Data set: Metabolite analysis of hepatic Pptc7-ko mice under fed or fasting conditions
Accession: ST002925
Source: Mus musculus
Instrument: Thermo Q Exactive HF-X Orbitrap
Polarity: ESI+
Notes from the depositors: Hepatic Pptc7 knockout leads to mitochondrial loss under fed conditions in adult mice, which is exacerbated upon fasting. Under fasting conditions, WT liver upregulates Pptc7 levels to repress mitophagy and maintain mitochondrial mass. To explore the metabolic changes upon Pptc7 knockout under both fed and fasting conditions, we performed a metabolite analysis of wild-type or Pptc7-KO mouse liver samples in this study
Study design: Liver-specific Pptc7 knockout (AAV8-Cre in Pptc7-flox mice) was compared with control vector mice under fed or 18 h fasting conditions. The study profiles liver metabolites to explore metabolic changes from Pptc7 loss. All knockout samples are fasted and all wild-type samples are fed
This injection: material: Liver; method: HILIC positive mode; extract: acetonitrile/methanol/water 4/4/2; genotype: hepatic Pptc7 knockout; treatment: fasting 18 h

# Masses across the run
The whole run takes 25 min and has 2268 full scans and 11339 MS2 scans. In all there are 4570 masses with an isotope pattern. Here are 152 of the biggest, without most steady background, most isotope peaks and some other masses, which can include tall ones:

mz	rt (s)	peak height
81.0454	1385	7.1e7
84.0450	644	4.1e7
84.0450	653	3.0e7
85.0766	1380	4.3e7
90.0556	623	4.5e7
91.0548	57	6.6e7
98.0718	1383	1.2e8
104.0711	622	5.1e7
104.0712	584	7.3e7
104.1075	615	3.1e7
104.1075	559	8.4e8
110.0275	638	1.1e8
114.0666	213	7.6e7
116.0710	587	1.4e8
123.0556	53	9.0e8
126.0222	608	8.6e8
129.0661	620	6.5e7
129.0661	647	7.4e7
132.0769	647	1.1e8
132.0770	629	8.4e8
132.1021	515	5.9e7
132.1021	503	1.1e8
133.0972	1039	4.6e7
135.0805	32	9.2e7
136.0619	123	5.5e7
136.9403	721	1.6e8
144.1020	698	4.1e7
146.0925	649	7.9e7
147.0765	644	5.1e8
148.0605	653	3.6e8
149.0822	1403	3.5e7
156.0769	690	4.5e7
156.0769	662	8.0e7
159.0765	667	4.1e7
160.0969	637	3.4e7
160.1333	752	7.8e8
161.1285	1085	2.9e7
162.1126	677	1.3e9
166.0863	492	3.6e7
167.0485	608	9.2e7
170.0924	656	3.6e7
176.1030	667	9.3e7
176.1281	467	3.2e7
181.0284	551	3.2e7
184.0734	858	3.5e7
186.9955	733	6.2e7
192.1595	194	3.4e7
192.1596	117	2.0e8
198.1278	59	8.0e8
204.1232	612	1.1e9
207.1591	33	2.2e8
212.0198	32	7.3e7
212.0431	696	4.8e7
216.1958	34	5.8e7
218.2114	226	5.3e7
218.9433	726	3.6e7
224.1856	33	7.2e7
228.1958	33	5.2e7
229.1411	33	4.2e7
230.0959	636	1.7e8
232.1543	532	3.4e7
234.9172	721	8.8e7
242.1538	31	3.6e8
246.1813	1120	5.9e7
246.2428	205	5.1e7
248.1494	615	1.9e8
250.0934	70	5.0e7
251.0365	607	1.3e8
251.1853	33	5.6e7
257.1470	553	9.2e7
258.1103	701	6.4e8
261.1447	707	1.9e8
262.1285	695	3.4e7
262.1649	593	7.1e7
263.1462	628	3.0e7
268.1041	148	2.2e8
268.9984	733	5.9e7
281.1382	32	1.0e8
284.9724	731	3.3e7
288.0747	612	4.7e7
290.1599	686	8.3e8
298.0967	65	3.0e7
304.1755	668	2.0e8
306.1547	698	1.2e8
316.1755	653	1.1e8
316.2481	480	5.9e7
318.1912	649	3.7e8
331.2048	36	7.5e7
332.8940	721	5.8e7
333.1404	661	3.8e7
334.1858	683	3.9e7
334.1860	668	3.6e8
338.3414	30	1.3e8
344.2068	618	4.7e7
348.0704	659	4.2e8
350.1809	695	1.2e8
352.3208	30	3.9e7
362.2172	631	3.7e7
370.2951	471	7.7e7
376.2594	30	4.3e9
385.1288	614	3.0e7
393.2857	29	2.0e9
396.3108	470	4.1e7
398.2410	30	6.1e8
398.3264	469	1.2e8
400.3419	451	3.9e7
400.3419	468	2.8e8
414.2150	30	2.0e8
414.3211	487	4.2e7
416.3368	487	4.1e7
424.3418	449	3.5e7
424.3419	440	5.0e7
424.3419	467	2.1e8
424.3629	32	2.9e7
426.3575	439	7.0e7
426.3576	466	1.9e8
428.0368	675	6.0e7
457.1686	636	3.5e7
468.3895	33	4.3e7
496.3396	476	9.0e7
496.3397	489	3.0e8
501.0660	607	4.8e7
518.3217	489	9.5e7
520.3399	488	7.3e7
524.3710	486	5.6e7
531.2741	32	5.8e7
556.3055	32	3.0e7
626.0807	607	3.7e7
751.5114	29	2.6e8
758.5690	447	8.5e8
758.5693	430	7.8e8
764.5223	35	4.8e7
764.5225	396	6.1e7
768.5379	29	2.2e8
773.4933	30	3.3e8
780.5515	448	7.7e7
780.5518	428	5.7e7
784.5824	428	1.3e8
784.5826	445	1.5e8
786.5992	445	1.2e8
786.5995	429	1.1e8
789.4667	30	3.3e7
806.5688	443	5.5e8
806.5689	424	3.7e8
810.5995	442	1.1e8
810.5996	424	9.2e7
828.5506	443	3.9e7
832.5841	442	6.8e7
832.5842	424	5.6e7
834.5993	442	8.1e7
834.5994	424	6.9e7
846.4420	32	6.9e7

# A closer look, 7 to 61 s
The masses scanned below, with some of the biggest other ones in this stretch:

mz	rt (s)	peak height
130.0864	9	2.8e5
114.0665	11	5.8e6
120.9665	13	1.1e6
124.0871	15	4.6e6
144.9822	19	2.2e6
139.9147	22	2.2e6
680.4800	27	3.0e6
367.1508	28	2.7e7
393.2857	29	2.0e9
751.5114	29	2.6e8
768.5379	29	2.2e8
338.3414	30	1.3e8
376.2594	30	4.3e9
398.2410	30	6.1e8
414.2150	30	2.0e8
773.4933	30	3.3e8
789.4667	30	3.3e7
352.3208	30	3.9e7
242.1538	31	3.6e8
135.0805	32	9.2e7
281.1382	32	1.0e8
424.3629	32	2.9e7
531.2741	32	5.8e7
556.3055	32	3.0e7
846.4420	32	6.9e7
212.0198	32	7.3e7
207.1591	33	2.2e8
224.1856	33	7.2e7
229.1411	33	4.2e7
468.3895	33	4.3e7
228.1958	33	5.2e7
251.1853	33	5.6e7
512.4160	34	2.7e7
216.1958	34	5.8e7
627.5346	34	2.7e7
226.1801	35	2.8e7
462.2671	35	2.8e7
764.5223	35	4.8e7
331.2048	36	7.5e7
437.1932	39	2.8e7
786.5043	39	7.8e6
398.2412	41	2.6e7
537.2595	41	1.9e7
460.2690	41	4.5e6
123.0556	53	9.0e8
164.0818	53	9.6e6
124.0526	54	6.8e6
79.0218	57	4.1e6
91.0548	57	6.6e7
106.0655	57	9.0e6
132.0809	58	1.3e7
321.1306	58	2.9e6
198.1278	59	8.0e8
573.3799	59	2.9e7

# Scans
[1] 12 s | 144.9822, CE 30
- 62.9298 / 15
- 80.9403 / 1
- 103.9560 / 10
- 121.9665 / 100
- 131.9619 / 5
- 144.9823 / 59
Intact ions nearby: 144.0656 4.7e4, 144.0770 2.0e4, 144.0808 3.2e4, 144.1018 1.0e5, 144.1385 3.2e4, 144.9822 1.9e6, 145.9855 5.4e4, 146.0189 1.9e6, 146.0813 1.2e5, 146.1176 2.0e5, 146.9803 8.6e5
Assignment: Reads as inorganic or metal-containing ion.

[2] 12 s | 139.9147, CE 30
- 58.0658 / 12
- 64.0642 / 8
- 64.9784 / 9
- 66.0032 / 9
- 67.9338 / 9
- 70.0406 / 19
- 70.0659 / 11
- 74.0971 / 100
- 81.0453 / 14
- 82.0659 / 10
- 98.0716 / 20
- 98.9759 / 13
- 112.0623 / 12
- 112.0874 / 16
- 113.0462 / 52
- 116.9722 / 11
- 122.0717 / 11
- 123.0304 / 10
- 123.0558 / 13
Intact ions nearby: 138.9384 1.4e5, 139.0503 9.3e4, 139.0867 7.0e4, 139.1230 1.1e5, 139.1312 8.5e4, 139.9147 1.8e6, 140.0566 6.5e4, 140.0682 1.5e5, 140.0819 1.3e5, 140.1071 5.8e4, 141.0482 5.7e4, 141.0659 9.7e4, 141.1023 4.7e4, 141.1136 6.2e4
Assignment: Formula: undetermined. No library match.

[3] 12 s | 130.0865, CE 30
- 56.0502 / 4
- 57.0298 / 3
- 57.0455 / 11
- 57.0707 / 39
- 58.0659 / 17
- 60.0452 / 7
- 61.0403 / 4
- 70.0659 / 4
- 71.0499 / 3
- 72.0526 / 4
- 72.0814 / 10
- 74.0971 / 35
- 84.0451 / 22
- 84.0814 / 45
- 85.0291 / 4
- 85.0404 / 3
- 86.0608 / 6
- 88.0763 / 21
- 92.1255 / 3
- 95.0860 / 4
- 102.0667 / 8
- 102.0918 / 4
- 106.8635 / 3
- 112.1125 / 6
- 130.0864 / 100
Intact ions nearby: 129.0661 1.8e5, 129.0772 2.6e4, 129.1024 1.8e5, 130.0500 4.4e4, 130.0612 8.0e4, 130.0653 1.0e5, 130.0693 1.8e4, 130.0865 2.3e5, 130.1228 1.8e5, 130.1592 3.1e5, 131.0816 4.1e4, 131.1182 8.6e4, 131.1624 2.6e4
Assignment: Ion C6H12NO2+, likely [M+H]+ of C6H11NO2; structure open. The spectrum may be mixed.
Peak assignments: 56.0502 C3H6N+ loss of C3H6O2; 57.0707 C4H9+ loss of C2H3NO2; 58.0659 C3H8N+ loss of C3H4O2; 60.0452 C2H6NO+ loss of C4H6O; 70.0659 C4H8N+ loss of C2H4O2; 71.0499 C4H7O+ loss of C2H5NO; 72.0814 C4H10N+ loss of C2H2O2; 74.0971 C4H12N+ loss of C2O2; 84.0451 C4H6NO+ loss of C2H6O; 84.0814 C5H10N+ loss of CH2O2; 85.0291 C4H5O2+ loss of C2H7N; 86.0608 C4H8NO+ loss of C2H4O; 88.0763 C4H10NO+ loss of C2H2O; 102.0918 C5H12NO+ loss of CO; 130.0864 precursor
Ranked candidates for C6H11NO2 [M+H]+: 0.06 N-(2-methylpropyl)-2-oxoacetamide, CC(C)CNC(=O)C=O; 0.05 Pipecolic acid, O=C(O)C1CCCCN1; 0.89 something else

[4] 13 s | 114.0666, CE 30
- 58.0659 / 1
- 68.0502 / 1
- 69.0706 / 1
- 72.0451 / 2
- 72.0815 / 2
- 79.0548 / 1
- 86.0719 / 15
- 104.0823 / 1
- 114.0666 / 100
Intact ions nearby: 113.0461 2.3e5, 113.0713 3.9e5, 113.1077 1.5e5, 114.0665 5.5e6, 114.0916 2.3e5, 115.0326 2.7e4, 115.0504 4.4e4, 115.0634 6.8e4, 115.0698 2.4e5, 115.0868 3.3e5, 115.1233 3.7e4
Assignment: Tentatively Creatinine, CN1CC(=O)NC1=N or a related isomer (C4H7N3O, [M+H]+). Likely class: Carboxylic acids and derivatives.
Peak assignments: 58.0659 C3H8N+ loss of CN2O; 72.0451 C3H6NO+ loss of CH2N2; 86.0719 C3H8N3+ loss of CO; 114.0666 precursor
Ranked candidates: 0.26 Creatinine, CN1CC(=O)NC1=N as [M+H]+; 0.07 Creatine, CN(CC(=O)O)C(=N)N as [M+H-H2O]+; 0.67 something else

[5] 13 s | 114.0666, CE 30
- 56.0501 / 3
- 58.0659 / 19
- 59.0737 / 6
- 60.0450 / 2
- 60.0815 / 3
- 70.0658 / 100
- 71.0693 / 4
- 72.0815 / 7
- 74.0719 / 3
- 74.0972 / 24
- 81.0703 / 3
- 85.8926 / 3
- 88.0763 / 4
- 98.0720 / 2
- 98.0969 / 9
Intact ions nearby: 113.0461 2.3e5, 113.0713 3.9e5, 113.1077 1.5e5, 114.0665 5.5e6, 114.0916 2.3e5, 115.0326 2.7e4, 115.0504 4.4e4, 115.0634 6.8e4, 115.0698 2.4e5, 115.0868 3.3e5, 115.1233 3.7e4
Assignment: Ion formula C4H8N3O+; adduct and structure open. A better scan would help confirm this.

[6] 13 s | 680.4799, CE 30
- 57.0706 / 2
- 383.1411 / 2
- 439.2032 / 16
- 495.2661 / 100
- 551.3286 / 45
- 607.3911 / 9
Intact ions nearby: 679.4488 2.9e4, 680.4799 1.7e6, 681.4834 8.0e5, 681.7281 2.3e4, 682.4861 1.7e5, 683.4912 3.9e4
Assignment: Tentatively Tris(2,4-di-tert-butylphenyl)phosphate, CC(C)(C)c1ccc(OP(=O)(Oc2ccc(C(C)(C)C)cc2C(C)(C)C)Oc2ccc(C(C)(C)C)cc2C(C)(C)C)c(C(C)(C)C)c1 or a related isomer (C42H63O4P, [M+NH4]+).
Peak assignments: 439.2032 C26H32O4P+; 495.2661 C30H40O4P+ loss of C12H27N; 551.3286 C34H48O4P+ loss of C8H19N; 607.3911 C38H56O4P+ loss of C4H11N
Ranked candidates for C42H63O4P [M+NH4]+: 0.32 Tris(2,4-di-tert-butylphenyl)phosphate, CC(C)(C)c1ccc(OP(=O)(Oc2ccc(C(C)(C)C)cc2C(C)(C)C)Oc2ccc(C(C)(C)C)cc2C(C)(C)C)c(C(C)(C)C)c1; 0.68 something else

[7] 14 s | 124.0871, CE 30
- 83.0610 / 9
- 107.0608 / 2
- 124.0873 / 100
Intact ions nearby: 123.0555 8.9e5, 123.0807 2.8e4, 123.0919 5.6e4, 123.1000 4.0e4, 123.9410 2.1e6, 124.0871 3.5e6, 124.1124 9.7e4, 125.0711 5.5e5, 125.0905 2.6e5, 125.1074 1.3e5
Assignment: Ion formula C6H10N3+; adduct and structure open. A better scan would help confirm this.
Peak assignments: 83.0610 C4H7N2+ loss of C2H3N; 107.0608 C6H7N2+ loss of NH3; 124.0873 precursor

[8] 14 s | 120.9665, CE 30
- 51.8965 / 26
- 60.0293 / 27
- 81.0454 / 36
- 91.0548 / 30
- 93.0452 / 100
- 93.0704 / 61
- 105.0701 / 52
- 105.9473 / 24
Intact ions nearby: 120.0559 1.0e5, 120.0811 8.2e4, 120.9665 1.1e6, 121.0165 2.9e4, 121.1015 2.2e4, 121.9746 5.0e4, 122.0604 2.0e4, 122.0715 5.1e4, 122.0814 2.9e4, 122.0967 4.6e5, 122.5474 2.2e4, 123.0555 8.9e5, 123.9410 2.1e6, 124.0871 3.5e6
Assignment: Formula: undetermined. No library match.

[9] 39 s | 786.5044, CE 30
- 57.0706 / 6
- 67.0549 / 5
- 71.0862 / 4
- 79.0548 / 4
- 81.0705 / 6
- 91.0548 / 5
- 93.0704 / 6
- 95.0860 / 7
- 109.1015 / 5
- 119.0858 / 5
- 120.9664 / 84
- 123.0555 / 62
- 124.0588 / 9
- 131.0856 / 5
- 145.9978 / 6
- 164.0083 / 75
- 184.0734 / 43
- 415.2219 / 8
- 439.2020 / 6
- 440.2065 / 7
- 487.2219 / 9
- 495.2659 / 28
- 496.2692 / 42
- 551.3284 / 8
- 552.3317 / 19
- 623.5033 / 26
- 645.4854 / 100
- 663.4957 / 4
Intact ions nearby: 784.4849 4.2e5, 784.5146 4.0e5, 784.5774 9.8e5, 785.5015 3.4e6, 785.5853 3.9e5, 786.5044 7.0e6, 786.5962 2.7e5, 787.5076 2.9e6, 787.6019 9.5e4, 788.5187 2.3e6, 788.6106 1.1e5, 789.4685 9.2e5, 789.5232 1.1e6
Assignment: Ion formula C43H74NNaO8P+; adduct and structure open.

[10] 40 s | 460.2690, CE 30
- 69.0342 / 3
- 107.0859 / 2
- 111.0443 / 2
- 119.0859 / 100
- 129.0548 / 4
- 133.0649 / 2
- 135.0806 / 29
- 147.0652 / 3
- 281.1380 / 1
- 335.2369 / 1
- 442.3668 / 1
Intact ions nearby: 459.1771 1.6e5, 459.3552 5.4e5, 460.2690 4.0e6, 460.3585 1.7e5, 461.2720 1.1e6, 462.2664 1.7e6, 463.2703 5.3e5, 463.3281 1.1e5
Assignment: Formula candidates: C26H38NO6+, score 0.86. If C26H38NO6+: assigned product ions: 135.0806 C9H11O+, 119.0859 C9H11+. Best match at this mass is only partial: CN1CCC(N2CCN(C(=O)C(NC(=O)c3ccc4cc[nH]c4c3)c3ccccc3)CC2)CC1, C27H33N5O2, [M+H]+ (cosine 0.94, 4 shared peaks).

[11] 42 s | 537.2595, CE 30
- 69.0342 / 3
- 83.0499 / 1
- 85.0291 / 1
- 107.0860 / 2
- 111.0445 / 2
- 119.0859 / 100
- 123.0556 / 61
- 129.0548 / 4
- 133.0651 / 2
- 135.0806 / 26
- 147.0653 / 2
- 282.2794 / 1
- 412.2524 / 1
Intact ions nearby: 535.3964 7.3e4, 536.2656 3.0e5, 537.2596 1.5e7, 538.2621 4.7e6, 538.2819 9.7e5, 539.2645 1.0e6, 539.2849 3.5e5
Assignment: Formula candidates: C30H37N2O7+, score 0.83. If C30H37N2O7+: assigned product ions: 135.0806 C9H11O+, 129.0548 C6H9O3+, 123.0556 C6H7N2O+, 119.0859 C9H11+. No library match.

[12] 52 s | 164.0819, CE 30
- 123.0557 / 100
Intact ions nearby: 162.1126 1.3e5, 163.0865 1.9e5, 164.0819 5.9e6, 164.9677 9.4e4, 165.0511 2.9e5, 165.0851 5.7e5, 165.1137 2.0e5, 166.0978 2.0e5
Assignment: Ion formula C8H10N3O+; adduct and structure open. A better scan would help confirm this.
Peak assignments: 123.0557 C6H7N2O+ loss of C2H3N

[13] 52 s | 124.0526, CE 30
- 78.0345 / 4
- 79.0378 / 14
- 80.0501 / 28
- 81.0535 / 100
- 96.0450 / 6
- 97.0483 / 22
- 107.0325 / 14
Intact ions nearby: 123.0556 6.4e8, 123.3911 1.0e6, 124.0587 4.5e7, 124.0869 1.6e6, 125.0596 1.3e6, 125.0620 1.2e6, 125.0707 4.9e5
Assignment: By mass alone: 96.0450 C5H6NO+, 80.0501 C5H6N+. Formula: undetermined. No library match. The spectrum may be mixed.

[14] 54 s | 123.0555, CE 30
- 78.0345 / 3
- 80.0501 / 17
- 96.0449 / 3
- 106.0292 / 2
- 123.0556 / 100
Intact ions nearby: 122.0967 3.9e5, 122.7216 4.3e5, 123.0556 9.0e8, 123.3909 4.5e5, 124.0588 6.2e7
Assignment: Likely Nicotinamide, NC(=O)c1cccnc1 or a close isomer (C6H6N2O, [M+H]+). Likely class: Pyridines and derivatives.
Peak assignments: 78.0345 C5H4N+ loss of CH3NO; 80.0501 C5H6N+ loss of HNCO; 96.0449 C5H6NO+ loss of HCN; 106.0292 C6H4NO+ loss of NH3; 123.0556 precursor
Ranked candidates for C6H6N2O [M+H]+: 0.45 Nicotinamide, NC(=O)c1cccnc1; 0.55 something else

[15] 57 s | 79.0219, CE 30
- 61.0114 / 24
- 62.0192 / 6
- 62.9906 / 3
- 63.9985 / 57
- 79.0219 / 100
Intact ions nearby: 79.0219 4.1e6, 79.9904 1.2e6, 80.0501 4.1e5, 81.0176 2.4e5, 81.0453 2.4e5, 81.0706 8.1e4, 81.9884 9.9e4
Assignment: Ion formula probably C2H7OS+.
Peak assignments: 61.0114 C2H5S+ loss of H2O; 62.9906 CH3OS+ loss of CH4; 79.0219 precursor
Ranked candidates for C2H6OS [M+H]+: 0.41 Dimethyl sulfoxide, C[S+](C)[O-]; 0.04 2-Mercaptoethanol, OCCS; 0.55 something else

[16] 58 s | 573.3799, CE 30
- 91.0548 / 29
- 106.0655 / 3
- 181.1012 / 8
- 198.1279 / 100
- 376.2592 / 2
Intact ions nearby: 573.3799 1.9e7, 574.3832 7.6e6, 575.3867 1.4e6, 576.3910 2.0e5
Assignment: By mass alone: 91.0548 C7H7+. Commonly read as 91.0548 (benzyl or tropylium), though other structures fit. Formula candidates: C35H49N4O3+, score 0.08. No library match.

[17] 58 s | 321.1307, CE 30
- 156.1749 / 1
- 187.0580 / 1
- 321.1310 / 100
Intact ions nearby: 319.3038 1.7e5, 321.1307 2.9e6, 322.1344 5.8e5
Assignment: Ion formula C12H26KO7+; adduct and structure open. This ion alone may not settle the call.

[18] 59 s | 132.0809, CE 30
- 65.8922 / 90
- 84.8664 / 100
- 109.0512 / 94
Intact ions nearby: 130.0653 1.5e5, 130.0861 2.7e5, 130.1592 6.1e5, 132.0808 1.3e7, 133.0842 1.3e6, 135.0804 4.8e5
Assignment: Ion formula C9H10N+; adduct and structure open. A better scan would help confirm this. Much of the strong signal is not assigned to this ion.

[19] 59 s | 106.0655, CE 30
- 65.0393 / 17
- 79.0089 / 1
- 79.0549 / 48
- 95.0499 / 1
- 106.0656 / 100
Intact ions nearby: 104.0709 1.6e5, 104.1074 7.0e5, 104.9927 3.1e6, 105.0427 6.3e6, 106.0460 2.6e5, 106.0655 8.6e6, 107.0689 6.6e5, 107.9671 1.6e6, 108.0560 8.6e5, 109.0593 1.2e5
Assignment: Ion formula probably C7H8N+.
Peak assignments: 65.0393 C5H5+ loss of C2H3N; 79.0549 C6H7+ loss of HCN; 106.0656 precursor

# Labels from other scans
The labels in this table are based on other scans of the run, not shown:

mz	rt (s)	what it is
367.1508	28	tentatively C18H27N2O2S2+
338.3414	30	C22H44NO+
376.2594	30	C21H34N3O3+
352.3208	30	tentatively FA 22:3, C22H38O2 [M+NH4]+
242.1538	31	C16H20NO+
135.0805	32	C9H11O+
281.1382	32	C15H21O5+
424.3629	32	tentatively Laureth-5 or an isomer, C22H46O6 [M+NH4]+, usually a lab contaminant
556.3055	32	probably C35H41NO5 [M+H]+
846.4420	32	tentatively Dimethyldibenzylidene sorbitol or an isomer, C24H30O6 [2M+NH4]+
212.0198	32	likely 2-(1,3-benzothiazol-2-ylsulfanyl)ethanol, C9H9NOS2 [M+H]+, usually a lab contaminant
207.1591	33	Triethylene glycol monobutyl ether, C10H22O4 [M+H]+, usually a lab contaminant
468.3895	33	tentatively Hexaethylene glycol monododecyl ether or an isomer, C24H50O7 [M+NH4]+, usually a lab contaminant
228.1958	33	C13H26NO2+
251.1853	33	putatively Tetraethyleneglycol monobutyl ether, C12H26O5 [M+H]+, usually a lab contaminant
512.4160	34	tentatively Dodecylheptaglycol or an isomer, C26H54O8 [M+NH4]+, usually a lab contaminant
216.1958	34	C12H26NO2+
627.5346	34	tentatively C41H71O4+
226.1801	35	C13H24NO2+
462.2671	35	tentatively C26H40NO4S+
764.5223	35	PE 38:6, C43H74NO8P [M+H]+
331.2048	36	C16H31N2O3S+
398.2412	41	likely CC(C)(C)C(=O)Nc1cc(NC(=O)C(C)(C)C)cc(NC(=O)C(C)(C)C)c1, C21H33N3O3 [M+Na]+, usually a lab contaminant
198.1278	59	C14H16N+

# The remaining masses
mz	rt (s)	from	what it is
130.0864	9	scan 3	probably C6H11NO2 [M+H]+ (the spectrum may be mixed)
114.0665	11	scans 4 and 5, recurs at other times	tentatively Creatinine or an isomer, C4H7N3O [M+H]+ (perhaps background, or a peak's tail)
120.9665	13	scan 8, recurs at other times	unassigned (perhaps background, or a peak's tail)
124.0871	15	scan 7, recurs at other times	probably C6H10N3+ (perhaps background, or a peak's tail)
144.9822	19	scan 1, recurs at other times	probably an inorganic or metal-containing ion (perhaps background, or a peak's tail)
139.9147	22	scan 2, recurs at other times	unassigned (perhaps background, or a peak's tail)
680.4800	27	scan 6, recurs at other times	tentatively Tris(2,4-di-tert-butylphenyl)phosphate or an isomer, C42H63O4P [M+NH4]+, usually a lab contaminant (perhaps background, or a peak's tail)
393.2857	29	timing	probably [M+NH4]+ of the molecule that gives 376.2594 (C21H33N3O3)
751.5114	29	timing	probably [2M+H]+ of the molecule that gives 376.2594 (C21H33N3O3)
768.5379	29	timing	probably [2M+NH4]+ of the molecule that gives 376.2594 (C21H33N3O3)
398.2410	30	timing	probably [M+Na]+ of the molecule that gives 376.2594 (C21H33N3O3)
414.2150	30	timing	probably [M+K]+ of the molecule that gives 376.2594 (C21H33N3O3)
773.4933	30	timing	probably [2M+Na]+ of the molecule that gives 376.2594 (C21H33N3O3)
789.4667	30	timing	probably [2M+K]+ of the molecule that gives 376.2594 (C21H33N3O3)
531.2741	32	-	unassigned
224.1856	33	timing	probably [M+NH4]+ of the molecule that gives 207.1591 (Triethylene glycol monobutyl ether), usually a lab contaminant
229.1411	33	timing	probably [M+Na]+ of the molecule that gives 207.1591 (Triethylene glycol monobutyl ether), usually a lab contaminant
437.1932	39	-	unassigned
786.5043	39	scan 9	probably C43H74NNaO8P+
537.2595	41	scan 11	unassigned
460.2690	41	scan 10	unassigned
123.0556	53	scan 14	likely Nicotinamide or an isomer, C6H6N2O [M+H]+
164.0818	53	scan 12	probably C8H10N3O+
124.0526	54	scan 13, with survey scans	probably an isotope peak of 123.0556
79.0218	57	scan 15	tentatively C2H7OS+
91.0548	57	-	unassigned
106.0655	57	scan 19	tentatively C7H8N+
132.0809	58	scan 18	probably C9H10N+ (the spectrum may be mixed)
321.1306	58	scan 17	probably C12H26KO7+
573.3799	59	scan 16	unassigned

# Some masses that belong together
- At 30 s, 8 masses probably come from one molecule, C21H33N3O3: 376.2594 [M+H]+, 398.2410 [M+Na]+, 393.2857 [M+NH4]+, 414.2150 [M+K]+, 751.5114 [2M+H]+, 773.4933 [2M+Na]+, 768.5379 [2M+NH4]+ and 789.4667 [2M+K]+.
- At 33 s, 3 masses probably come from one molecule, Triethylene glycol monobutyl ether (C10H22O4), usually a lab contaminant: 207.1591 [M+H]+, 229.1411 [M+Na]+ and 224.1856 [M+NH4]+.